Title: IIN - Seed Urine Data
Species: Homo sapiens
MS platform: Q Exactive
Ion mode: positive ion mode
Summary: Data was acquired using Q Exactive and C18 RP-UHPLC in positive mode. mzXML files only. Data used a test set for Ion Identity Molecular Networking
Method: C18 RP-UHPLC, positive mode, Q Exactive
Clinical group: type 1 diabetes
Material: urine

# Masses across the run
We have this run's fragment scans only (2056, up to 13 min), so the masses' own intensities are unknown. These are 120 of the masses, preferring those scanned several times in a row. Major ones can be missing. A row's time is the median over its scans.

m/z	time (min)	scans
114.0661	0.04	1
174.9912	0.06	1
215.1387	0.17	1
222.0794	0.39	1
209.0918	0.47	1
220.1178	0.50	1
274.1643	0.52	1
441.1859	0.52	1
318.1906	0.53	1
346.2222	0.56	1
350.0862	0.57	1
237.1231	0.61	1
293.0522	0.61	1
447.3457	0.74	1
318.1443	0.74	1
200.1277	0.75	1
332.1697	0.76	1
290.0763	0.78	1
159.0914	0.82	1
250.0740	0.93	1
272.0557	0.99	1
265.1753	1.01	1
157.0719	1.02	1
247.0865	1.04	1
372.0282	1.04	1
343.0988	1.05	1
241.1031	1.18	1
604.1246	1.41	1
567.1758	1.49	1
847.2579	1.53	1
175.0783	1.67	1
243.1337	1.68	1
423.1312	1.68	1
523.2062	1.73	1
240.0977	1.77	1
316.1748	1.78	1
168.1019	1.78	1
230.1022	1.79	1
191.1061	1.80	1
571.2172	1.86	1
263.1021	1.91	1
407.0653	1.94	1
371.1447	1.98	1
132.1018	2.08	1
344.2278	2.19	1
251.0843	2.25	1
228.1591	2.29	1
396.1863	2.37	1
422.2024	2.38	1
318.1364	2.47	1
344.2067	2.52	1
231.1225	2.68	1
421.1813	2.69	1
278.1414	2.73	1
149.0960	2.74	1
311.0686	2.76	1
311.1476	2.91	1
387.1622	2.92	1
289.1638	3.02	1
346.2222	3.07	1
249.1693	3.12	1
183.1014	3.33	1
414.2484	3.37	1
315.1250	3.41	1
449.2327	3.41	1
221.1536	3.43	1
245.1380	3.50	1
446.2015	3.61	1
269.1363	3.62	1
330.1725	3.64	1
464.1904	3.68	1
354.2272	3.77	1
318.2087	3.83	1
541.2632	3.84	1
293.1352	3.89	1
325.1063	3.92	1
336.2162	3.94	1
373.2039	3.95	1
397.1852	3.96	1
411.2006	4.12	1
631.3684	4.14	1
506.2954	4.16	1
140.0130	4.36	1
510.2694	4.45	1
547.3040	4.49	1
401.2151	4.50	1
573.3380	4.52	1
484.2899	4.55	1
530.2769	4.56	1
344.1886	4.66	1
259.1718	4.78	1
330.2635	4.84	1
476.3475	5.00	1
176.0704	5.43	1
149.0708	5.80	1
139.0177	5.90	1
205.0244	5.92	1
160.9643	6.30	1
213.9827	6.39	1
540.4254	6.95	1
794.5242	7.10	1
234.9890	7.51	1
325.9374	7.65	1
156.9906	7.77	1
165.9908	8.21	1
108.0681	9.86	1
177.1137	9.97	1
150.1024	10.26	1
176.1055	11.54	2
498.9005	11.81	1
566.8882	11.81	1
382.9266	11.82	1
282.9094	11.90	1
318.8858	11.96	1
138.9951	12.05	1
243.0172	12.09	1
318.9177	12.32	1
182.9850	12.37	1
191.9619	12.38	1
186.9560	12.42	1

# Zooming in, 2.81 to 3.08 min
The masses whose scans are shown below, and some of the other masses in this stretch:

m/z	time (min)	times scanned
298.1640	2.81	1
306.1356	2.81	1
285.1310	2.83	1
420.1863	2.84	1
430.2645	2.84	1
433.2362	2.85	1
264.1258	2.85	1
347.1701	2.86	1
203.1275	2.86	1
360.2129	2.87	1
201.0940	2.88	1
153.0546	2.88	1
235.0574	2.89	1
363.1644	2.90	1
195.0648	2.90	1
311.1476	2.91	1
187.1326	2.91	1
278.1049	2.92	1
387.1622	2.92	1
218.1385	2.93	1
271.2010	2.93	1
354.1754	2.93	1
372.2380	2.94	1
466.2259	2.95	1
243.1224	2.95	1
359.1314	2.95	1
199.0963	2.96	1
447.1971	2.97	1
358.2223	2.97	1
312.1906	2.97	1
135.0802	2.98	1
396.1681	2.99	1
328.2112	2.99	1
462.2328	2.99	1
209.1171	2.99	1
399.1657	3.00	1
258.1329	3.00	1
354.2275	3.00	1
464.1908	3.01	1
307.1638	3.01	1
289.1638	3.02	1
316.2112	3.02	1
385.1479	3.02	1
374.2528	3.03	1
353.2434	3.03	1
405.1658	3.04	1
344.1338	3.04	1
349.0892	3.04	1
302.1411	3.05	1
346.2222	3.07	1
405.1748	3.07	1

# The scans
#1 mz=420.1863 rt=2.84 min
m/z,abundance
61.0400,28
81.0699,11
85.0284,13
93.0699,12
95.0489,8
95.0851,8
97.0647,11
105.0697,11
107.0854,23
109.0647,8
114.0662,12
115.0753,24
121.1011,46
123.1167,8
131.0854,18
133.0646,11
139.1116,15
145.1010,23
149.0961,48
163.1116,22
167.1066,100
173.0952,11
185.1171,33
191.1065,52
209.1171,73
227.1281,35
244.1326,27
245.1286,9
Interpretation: Composition C18H30NO10+; not identified further. This scan alone may not settle the call. Estimated probability 0.95.
Annotated peaks: 81.0699 C6H9+; 85.0284 C4H5O2+; 93.0699 C7H9+; 95.0489 C6H7O+; 95.0851 C7H11+; 97.0647 C6H9O+; 105.0697 C8H9+; 107.0854 C8H11+; 109.0647 C7H9O+; 115.0753 C6H11O2+; 121.1011 C9H13+; 123.1167 C9H15+; 131.0854 C10H11+; 133.0646 C9H9O+; 139.1116 C9H15O+; 145.1010 C11H13+; 149.0961 C10H13O+; 163.1116 C11H15O+; 167.1066 C10H15O2+; 173.0952 C12H13O+; 185.1171 C10H17O3+; 191.1065 C12H15O2+; 209.1171 C12H17O3+; 227.1281 C12H19O4+; 244.1326 C15H18NO2+

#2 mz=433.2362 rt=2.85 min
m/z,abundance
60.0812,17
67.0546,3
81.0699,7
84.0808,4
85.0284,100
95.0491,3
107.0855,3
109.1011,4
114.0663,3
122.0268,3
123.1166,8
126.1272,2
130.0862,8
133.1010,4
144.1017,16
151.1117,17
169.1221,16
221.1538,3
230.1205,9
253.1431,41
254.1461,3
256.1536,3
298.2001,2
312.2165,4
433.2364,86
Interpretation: Ion C20H37N2O6S+, likely [M+H]+ of C20H36N2O6S; structure open. Estimated probability 0.92.
Annotated peaks: 60.0812 C3H10N+; 81.0699 C6H9+; 85.0284 C4H5O2+; 109.1011 C8H13+; 123.1166 C9H15+; 130.0862 C6H12NO2+; 144.1017 C7H14NO2+; 151.1117 C10H15O+; 169.1221 C10H17O2+; 230.1205 C11H20NO2S+; 253.1431 C14H21O4+; 312.2165 C17H30NO4+; 433.2364 C20H37N2O6S+ (precursor)
Possible structures for C20H36N2O6S [M+H]+ (probability): CCCCCC=CC(CC(=O)OC(CC(=O)[O-])C[N+](C)(C)C)SCC(N)C(=O)O (in silico) 14%; CCCCCC=CC(CC(=O)OC(CCC(=O)[O-])[N+](C)(C)C)SCC(N)C(=O)O (in silico) 3%; not listed 83%

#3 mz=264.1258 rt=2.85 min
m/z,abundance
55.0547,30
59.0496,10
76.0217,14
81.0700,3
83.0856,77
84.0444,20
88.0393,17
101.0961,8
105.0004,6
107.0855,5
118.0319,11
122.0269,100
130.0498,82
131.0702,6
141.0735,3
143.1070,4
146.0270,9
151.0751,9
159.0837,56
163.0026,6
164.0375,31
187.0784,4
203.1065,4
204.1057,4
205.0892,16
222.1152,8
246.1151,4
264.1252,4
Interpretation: Ion C11H22NO4S+, likely [M+H]+ of C11H21NO4S; structure open. Estimated probability 0.99. Likely class: Carboxylic acids and derivatives.
Annotated peaks: 55.0547 C4H7+; 59.0496 C3H7O+; 76.0217 C2H6NS+; 83.0856 C6H11+; 84.0444 C4H6NO+; 88.0393 C3H6NO2+; 101.0961 C6H13O+; 105.0004 C3H5O2S+; 107.0855 C8H11+; 118.0319 C4H8NOS+; 122.0269 C3H8NO2S+; 130.0498 C5H8NO3+; 131.0702 C6H11O3+; 146.0270 C5H8NO2S+; 151.0751 C9H11O2+; 159.0837 C8H15OS+; 164.0375 C5H10NO3S+; 187.0784 C9H15O2S+; 205.0892 C9H17O3S+; 222.1152 C9H20NO3S+; 264.1252 C11H22NO4S+ (precursor)

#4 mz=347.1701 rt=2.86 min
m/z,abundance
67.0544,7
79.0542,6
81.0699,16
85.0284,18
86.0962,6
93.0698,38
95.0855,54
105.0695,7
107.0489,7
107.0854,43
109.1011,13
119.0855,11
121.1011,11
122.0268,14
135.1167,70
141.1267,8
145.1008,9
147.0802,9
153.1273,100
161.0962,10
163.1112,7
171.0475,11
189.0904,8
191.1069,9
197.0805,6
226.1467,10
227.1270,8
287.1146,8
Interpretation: Ion C16H27O8+, likely [M+H]+ of C16H26O8; structure open. Estimated probability 0.78.
Annotated peaks: 67.0544 C5H7+; 79.0542 C6H7+; 81.0699 C6H9+; 85.0284 C4H5O2+; 93.0698 C7H9+; 95.0855 C7H11+; 105.0695 C8H9+; 107.0489 C7H7O+; 107.0854 C8H11+; 109.1011 C8H13+; 119.0855 C9H11+; 121.1011 C9H13+; 135.1167 C10H15+; 141.1267 C9H17O+; 145.1008 C11H13+; 147.0802 C10H11O+; 153.1273 C10H17O+; 161.0962 C11H13O+; 163.1112 C11H15O+; 189.0904 C12H13O2+; 197.0805 C10H13O4+; 227.1270 C12H19O4+

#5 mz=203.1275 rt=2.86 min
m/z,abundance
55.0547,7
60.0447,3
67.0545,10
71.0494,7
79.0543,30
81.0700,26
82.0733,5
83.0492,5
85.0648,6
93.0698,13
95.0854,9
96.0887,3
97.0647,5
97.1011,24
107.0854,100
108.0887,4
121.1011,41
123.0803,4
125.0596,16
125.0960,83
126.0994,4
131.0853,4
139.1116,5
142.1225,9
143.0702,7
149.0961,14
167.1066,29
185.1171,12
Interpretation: Ion C10H19O4+, likely [M+H]+ of C10H18O4; structure open. Estimated probability 0.95.
Annotated peaks: 55.0547 C4H7+; 67.0545 C5H7+; 71.0494 C4H7O+; 79.0543 C6H7+; 81.0700 C6H9+; 83.0492 C5H7O+; 85.0648 C5H9O+; 93.0698 C7H9+; 95.0854 C7H11+; 97.0647 C6H9O+; 97.1011 C7H13+; 107.0854 C8H11+; 121.1011 C9H13+; 125.0596 C7H9O2+; 125.0960 C8H13O+; 139.1116 C9H15O+; 143.0702 C7H11O3+; 149.0961 C10H13O+; 167.1066 C10H15O2+; 185.1171 C10H17O3+

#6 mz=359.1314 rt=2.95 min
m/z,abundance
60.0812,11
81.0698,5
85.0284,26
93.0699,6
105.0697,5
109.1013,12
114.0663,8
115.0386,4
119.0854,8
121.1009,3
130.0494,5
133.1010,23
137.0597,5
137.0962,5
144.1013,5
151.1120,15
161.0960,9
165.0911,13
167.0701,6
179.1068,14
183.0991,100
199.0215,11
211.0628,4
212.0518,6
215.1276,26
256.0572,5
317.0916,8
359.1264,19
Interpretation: Ion C14H24NaO9+, likely [M+Na]+ of C14H24O9; structure open. This scan alone may not settle the call. Estimated probability 0.92.
Annotated peaks: 81.0698 C6H9+; 85.0284 C4H5O2+; 93.0699 C7H9+; 105.0697 C8H9+; 109.1013 C8H13+; 115.0386 C5H7O3+; 119.0854 C9H11+; 133.1010 C10H13+; 137.0597 C8H9O2+; 137.0962 C9H13O+; 151.1120 C10H15O+; 161.0960 C11H13O+; 165.0911 C10H13O2+; 167.0701 C9H11O3+; 179.1068 C11H15O2+; 183.0991 C8H16NaO3+; 199.0215 C6H8NaO6+; 215.1276 C11H19O4+

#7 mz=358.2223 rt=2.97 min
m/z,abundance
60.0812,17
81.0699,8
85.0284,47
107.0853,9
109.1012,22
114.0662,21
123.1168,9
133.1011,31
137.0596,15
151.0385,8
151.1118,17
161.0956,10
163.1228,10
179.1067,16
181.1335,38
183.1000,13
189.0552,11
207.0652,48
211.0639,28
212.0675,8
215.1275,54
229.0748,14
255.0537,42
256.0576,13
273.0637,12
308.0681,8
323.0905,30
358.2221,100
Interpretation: [M+H]+ of CAR 11:2;O2, C18H31NO6 (rule-based lipid annotation). Only the carbons, unsaturation and extra oxygens of the chain are known.
Annotated peaks: 60.0812 C3H10N+; 81.0699 C6H9+; 85.0284 C4H5O2+; 107.0853 C8H11+; 109.1012 C8H13+; 123.1168 C9H15+; 133.1011 C10H13+; 137.0596 C8H9O2+; 151.0385 C8H7O3+; 151.1118 C10H15O+; 161.0956 C11H13O+; 179.1067 C11H15O2+; 189.0552 C11H9O3+; 215.1275 C11H19O4+; 358.2221 C18H32NO6+ (precursor)

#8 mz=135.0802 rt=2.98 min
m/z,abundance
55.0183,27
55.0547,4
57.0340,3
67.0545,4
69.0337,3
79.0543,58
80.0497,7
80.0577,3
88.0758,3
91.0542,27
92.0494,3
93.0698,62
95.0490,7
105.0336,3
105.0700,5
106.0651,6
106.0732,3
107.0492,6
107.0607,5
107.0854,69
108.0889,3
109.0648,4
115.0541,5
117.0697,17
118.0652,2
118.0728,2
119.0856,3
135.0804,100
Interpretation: Composition C9H11O+; not identified further. Estimated probability 1.00.
Annotated peaks: 55.0183 C3H3O+; 55.0547 C4H7+; 57.0340 C3H5O+; 67.0545 C5H7+; 69.0337 C4H5O+; 79.0543 C6H7+; 91.0542 C7H7+; 93.0698 C7H9+; 95.0490 C6H7O+; 105.0336 C7H5O+; 105.0700 C8H9+; 107.0492 C7H7O+; 107.0854 C8H11+; 109.0648 C7H9O+; 117.0697 C9H9+; 135.0804 C9H11O+ (precursor)

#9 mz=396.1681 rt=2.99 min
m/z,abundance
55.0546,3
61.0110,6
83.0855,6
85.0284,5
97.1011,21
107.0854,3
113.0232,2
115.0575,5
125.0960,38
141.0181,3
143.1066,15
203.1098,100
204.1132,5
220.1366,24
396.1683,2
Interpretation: Ion formula probably C16H30NO8S+. Estimated probability 0.78.
Annotated peaks: 61.0110 C2H5S+; 83.0855 C6H11+; 85.0284 C4H5O2+; 97.1011 C7H13+; 115.0575 C6H11S+; 125.0960 C8H13O+; 143.1066 C8H15O2+; 203.1098 C10H19O2S+; 220.1366 C10H22NO2S+; 396.1683 C16H30NO8S+ (precursor)

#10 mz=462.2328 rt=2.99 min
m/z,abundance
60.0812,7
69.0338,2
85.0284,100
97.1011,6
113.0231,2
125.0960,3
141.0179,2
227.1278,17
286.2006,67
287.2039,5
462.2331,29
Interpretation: Composition C21H36NO10+; not identified further. Estimated probability 0.99. Likely class: Fatty Acyls.
Annotated peaks: 60.0812 C3H10N+; 85.0284 C4H5O2+; 97.1011 C7H13+; 227.1278 C12H19O4+; 286.2006 C15H28NO4+; 462.2331 C21H36NO10+ (precursor)

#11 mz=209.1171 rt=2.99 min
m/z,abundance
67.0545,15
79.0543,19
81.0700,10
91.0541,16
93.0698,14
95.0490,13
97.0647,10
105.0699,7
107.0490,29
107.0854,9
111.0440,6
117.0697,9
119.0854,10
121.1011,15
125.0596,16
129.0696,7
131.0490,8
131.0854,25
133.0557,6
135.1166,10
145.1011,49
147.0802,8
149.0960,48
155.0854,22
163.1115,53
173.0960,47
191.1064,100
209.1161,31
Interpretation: Composition C12H17O3+; not identified further. Estimated probability 1.00.
Annotated peaks: 67.0545 C5H7+; 79.0543 C6H7+; 81.0700 C6H9+; 91.0541 C7H7+; 93.0698 C7H9+; 95.0490 C6H7O+; 97.0647 C6H9O+; 105.0699 C8H9+; 107.0490 C7H7O+; 107.0854 C8H11+; 111.0440 C6H7O2+; 117.0697 C9H9+; 119.0854 C9H11+; 121.1011 C9H13+; 125.0596 C7H9O2+; 129.0696 C10H9+; 131.0490 C9H7O+; 131.0854 C10H11+; 135.1166 C10H15+; 145.1011 C11H13+; 147.0802 C10H11O+; 149.0960 C10H13O+; 155.0854 C12H11+; 163.1115 C11H15O+; 173.0960 C12H13O+; 191.1064 C12H15O2+; 209.1161 C12H17O3+ (precursor)

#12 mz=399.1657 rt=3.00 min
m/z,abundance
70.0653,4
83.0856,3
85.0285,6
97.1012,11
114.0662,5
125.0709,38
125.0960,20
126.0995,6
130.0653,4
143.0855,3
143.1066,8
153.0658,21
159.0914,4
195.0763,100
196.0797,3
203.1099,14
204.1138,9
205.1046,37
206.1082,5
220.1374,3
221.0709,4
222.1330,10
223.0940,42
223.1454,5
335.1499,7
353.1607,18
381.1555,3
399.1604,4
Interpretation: Ion C20H23N4O5+, likely [M+H]+ of C20H22N4O5; structure open. Estimated probability 0.97. Likely class: Carboxylic acids and derivatives.
Annotated peaks: 85.0285 C4H5O2+; 97.1012 C7H13+; 114.0662 C4H8N3O+; 125.0709 C6H9N2O+; 125.0960 C8H13O+; 143.1066 C8H15O2+; 153.0658 C7H9N2O2+; 159.0914 C10H11N2+; 195.0763 C9H11N2O3+; 204.1138 C11H14N3O+; 221.0709 C14H9N2O+; 223.0940 C10H13N3O3+•; 335.1499 C19H19N4O2+; 353.1607 C19H21N4O3+
Possible structures for C20H22N4O5 [M+H]+ (probability): O=C(CC1NC(=O)C2CCCN2C1=O)NC(Cc1c[nH]c2ccccc12)C(=O)O (in silico) 21%; not listed 79%

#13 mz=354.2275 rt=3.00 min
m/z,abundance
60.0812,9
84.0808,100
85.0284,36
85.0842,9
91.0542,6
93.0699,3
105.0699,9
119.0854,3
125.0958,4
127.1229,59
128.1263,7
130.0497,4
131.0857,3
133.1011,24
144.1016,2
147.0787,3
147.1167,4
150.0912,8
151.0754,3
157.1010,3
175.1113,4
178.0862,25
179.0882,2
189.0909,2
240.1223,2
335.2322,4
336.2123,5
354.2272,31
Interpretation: Ion C19H32NO5+, likely [M+H]+ of C19H31NO5; structure open. Estimated probability 0.80. Likely class: Fatty Acyls.
Annotated peaks: 60.0812 C3H10N+; 84.0808 C5H10N+; 85.0284 C4H5O2+; 91.0542 C7H7+; 105.0699 C8H9+; 130.0497 C5H8NO3+; 133.1011 C10H13+; 150.0912 C9H12NO+; 175.1113 C12H15O+; 178.0862 C10H12NO2+; 354.2272 C19H32NO5+ (precursor)

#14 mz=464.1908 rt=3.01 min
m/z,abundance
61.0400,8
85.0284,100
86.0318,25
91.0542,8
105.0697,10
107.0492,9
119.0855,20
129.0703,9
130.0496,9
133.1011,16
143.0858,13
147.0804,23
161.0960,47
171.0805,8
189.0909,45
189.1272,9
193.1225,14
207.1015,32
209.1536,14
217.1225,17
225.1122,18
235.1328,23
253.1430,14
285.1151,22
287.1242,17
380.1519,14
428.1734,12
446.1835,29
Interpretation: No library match. No confident formula. Low-mass fragments fit 143.0858 C11H11+, 133.1011 C10H13+, 130.0496 C5H8NO3+, 129.0703 C10H9+, 119.0855 C9H11+, 107.0492 C7H7O+, 105.0697 C8H9+, 91.0542 C7H7+, 85.0284 C4H5O2+.

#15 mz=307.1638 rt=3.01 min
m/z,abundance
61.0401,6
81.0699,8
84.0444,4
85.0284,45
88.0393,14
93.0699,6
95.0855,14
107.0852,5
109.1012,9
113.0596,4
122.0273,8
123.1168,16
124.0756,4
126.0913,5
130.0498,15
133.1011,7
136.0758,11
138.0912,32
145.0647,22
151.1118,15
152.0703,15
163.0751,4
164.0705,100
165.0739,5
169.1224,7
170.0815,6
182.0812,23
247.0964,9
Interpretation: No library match. Tentative formulas, best first: C16H23N2O4+, score 0.77. Top candidate: [M+H]+ of C16H22N2O4. Assuming C16H23N2O4+: fragments: 247.0964 C14H15O4+, 182.0812 C9H12NO3+, 170.0815 C8H12NO3+, 169.1224 C10H17O2+, 164.0705 C9H10NO2+, 163.0751 C10H11O2+, 152.0703 C8H10NO2+, 151.1118 C10H15O+, 145.0647 C10H9O+, 138.0912 C8H12NO+, 136.0758 C8H10NO+, 133.1011 C10H13+, 130.0498 C5H8NO3+, 126.0913 C7H12NO+, 124.0756 C7H10NO+, 123.1168 C9H15+, 109.1012 C8H13+, 107.0852 C8H11+, 95.0855 C7H11+, 93.0699 C7H9+, 88.0393 C3H6NO2+, 85.0284 C4H5O2+, 81.0699 C6H9+.

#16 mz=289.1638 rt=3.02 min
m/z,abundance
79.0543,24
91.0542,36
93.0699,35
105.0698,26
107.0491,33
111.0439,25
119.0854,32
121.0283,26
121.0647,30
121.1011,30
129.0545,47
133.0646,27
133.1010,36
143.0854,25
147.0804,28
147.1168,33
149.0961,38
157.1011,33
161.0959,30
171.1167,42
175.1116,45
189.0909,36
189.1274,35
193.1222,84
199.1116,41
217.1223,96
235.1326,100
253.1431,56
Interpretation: Ion C14H25O6+, likely [M+H]+ of C14H24O6; structure open. Estimated probability 0.95.
Annotated peaks: 79.0543 C6H7+; 91.0542 C7H7+; 93.0699 C7H9+; 105.0698 C8H9+; 107.0491 C7H7O+; 111.0439 C6H7O2+; 119.0854 C9H11+; 121.0283 C7H5O2+; 121.0647 C8H9O+; 121.1011 C9H13+; 129.0545 C6H9O3+; 133.0646 C9H9O+; 133.1010 C10H13+; 143.0854 C11H11+; 147.0804 C10H11O+; 147.1168 C11H15+; 149.0961 C10H13O+; 157.1011 C12H13+; 161.0959 C11H13O+; 171.1167 C13H15+; 175.1116 C12H15O+; 189.0909 C12H13O2+; 189.1274 C13H17O+; 193.1222 C12H17O2+; 199.1116 C14H15O+; 217.1223 C14H17O2+; 235.1326 C14H19O3+; 253.1431 C14H21O4+

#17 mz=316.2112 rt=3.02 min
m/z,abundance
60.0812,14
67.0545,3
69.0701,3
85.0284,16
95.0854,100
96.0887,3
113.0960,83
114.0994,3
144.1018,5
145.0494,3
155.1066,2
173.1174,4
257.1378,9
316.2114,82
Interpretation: Ion C16H30NO5+, likely [M+H]+ of C16H29NO5; structure open. Estimated probability 0.90.
Annotated peaks: 60.0812 C3H10N+; 85.0284 C4H5O2+; 95.0854 C7H11+; 113.0960 C7H13O+; 144.1018 C7H14NO2+; 257.1378 C13H21O5+; 316.2114 C16H30NO5+ (precursor)

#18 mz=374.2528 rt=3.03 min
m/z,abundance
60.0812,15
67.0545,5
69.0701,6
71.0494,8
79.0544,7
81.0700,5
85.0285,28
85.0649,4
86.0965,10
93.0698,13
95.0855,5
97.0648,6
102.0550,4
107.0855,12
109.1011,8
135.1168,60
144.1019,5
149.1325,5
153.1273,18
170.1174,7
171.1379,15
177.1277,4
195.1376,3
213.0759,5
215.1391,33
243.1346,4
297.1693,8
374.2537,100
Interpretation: acylcarnitine; CAR 12:1;O2; C19H35NO6; [M+H]+. The places of the oxygens and of any double bond are not determined.
Annotated peaks: 60.0812 C3H10N+; 67.0545 C5H7+; 69.0701 C5H9+; 71.0494 C4H7O+; 79.0544 C6H7+; 81.0700 C6H9+; 85.0285 C4H5O2+; 85.0649 C5H9O+; 86.0965 C5H12N+; 93.0698 C7H9+; 95.0855 C7H11+; 97.0648 C6H9O+; 102.0550 C4H8NO2+; 107.0855 C8H11+; 109.1011 C8H13+; 135.1168 C10H15+; 144.1019 C7H14NO2+; 149.1325 C11H17+; 153.1273 C10H17O+; 170.1174 C9H16NO2+; 171.1379 C10H19O2+; 177.1277 C12H17O+; 195.1376 C12H19O2+; 297.1693 C16H25O5+; 374.2537 C19H36NO6+ (precursor)

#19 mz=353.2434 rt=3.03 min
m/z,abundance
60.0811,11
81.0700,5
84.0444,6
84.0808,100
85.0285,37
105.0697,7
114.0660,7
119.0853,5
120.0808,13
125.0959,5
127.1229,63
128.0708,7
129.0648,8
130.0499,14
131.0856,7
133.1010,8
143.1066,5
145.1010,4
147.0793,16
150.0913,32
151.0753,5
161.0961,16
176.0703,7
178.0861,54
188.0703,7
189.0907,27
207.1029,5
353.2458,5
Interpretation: Level 4: C19H32N2O4 | [M+H]+.
Annotated peaks: 60.0811 C3H10N+; 81.0700 C6H9+; 84.0444 C4H6NO+; 84.0808 C5H10N+; 85.0285 C4H5O2+; 105.0697 C8H9+; 119.0853 C9H11+; 120.0808 C8H10N+; 125.0959 C8H13O+; 127.1229 C7H15N2+; 128.0708 C6H10NO2+; 129.0648 C5H9N2O2+; 130.0499 C5H8NO3+; 131.0856 C10H11+; 133.1010 C10H13+; 143.1066 C8H15O2+; 145.1010 C11H13+; 150.0913 C9H12NO+; 151.0753 C9H11O2+; 161.0961 C11H13O+; 176.0703 C10H10NO2+; 178.0861 C10H12NO2+; 188.0703 C11H10NO2+; 189.0907 C12H13O2+; 353.2458 C19H33N2O4+ (precursor)

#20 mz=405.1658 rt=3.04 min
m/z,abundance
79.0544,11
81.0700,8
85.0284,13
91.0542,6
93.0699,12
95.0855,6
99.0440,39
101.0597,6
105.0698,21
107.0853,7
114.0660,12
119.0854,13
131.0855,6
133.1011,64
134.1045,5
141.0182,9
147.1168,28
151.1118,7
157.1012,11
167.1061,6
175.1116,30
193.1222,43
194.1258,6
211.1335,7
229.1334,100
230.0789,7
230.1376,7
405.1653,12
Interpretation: Ion formula probably C20H25N2O7+. Estimated probability 0.50.
Annotated peaks: 79.0544 C6H7+; 81.0700 C6H9+; 85.0284 C4H5O2+; 91.0542 C7H7+; 93.0699 C7H9+; 95.0855 C7H11+; 99.0440 C5H7O2+; 101.0597 C5H9O2+; 105.0698 C8H9+; 107.0853 C8H11+; 119.0854 C9H11+; 131.0855 C10H11+; 133.1011 C10H13+; 141.0182 C6H5O4+; 147.1168 C11H15+; 151.1118 C10H15O+; 157.1012 C12H13+; 167.1061 C10H15O2+; 175.1116 C12H15O+; 193.1222 C12H17O2+; 211.1335 C12H19O3+; 229.1334 C14H17N2O+; 405.1653 C20H25N2O7+ (precursor)

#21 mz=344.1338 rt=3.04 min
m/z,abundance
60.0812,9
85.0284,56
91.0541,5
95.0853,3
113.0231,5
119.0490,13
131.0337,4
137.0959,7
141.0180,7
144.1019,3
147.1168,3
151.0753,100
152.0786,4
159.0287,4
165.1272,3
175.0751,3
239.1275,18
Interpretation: Composition C15H22NO8+; not identified further. Estimated probability 1.00. Likely class: Organooxygen compounds.
Annotated peaks: 85.0284 C4H5O2+; 91.0541 C7H7+; 113.0231 C5H5O3+; 119.0490 C8H7O+; 137.0959 C9H13O+; 141.0180 C6H5O4+; 151.0753 C9H11O2+; 159.0287 C6H7O5+; 239.1275 C13H19O4+

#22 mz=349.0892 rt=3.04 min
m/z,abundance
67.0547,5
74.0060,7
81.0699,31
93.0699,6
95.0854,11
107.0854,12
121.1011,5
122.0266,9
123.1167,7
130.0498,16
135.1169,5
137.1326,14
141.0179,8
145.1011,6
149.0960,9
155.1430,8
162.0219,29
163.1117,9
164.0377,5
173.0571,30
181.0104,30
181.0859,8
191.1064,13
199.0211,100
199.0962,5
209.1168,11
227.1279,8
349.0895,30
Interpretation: Ion C15H18NaO8+, likely [M+Na]+ of C15H18O8; structure open. Estimated probability 0.97. Likely class: Organooxygen compounds.
Annotated peaks: 67.0547 C5H7+; 81.0699 C6H9+; 93.0699 C7H9+; 95.0854 C7H11+; 107.0854 C8H11+; 121.1011 C9H13+; 123.1167 C9H15+; 135.1169 C10H15+; 141.0179 C6H5O4+; 145.1011 C11H13+; 149.0960 C10H13O+; 163.1117 C11H15O+; 173.0571 C9H10NaO2+; 181.0104 C6H6NaO5+; 181.0859 C10H13O3+; 191.1064 C12H15O2+; 199.0211 C6H8NaO6+; 199.0962 C10H15O4+; 209.1168 C12H17O3+; 349.0895 C15H18NaO8+ (precursor)

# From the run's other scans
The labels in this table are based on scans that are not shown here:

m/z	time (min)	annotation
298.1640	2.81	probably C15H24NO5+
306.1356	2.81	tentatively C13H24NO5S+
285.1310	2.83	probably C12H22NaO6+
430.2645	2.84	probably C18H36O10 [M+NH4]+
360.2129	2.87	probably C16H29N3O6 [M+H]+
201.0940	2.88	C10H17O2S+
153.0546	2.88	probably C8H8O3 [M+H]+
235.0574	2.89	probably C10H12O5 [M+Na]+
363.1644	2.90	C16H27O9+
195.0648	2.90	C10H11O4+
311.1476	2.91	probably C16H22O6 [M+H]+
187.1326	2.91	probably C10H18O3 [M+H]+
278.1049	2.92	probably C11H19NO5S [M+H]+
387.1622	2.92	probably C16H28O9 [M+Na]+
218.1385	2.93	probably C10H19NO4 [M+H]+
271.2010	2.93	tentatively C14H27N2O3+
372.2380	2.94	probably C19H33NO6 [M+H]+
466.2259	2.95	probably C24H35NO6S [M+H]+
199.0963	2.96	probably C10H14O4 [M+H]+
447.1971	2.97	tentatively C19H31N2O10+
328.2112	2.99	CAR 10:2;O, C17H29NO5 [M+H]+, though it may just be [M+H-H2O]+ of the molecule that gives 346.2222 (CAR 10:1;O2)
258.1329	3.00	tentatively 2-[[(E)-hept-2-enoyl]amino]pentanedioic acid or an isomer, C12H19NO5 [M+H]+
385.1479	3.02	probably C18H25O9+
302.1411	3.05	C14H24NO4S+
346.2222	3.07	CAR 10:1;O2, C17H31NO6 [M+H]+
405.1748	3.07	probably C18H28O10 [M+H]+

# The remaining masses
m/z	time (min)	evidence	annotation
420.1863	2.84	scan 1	probably C18H30NO10+
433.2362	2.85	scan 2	probably C20H36N2O6S [M+H]+
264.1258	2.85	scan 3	probably C11H21NO4S [M+H]+
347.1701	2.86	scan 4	probably C16H26O8 [M+H]+
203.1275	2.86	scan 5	probably C10H18O4 [M+H]+
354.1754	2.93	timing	probably [M+NH4]+ of the molecule that gives 359.1314 (C14H24O9)
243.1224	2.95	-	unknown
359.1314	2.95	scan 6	probably C14H24O9 [M+Na]+
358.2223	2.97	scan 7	CAR 11:2;O2, C18H31NO6 [M+H]+
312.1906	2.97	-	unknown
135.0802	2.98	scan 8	C9H11O+
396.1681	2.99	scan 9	tentatively C16H30NO8S+
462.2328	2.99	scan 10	C21H36NO10+
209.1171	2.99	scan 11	C12H17O3+
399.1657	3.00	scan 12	probably C20H22N4O5 [M+H]+
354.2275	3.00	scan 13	probably C19H31NO5 [M+H]+
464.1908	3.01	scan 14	unknown
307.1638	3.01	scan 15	unknown
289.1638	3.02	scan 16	probably C14H24O6 [M+H]+
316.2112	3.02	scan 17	probably C16H29NO5 [M+H]+
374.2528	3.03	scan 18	CAR 12:1;O2, C19H35NO6 [M+H]+
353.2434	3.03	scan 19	probably C19H32N2O4 [M+H]+
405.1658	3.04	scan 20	tentatively C20H25N2O7+
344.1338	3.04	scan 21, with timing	probably [M+NH4]+ of the molecule that gives 349.0892 (C15H18O8)
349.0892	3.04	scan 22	probably C15H18O8 [M+Na]+

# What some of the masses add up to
- At 2.95 min, 2 masses probably come from one molecule, C14H24O9: 359.1314 [M+Na]+ and 354.1754 [M+NH4]+.
- At 3.04 min, 2 masses probably come from one molecule, C15H18O8: 349.0892 [M+Na]+ and 344.1338 [M+NH4]+.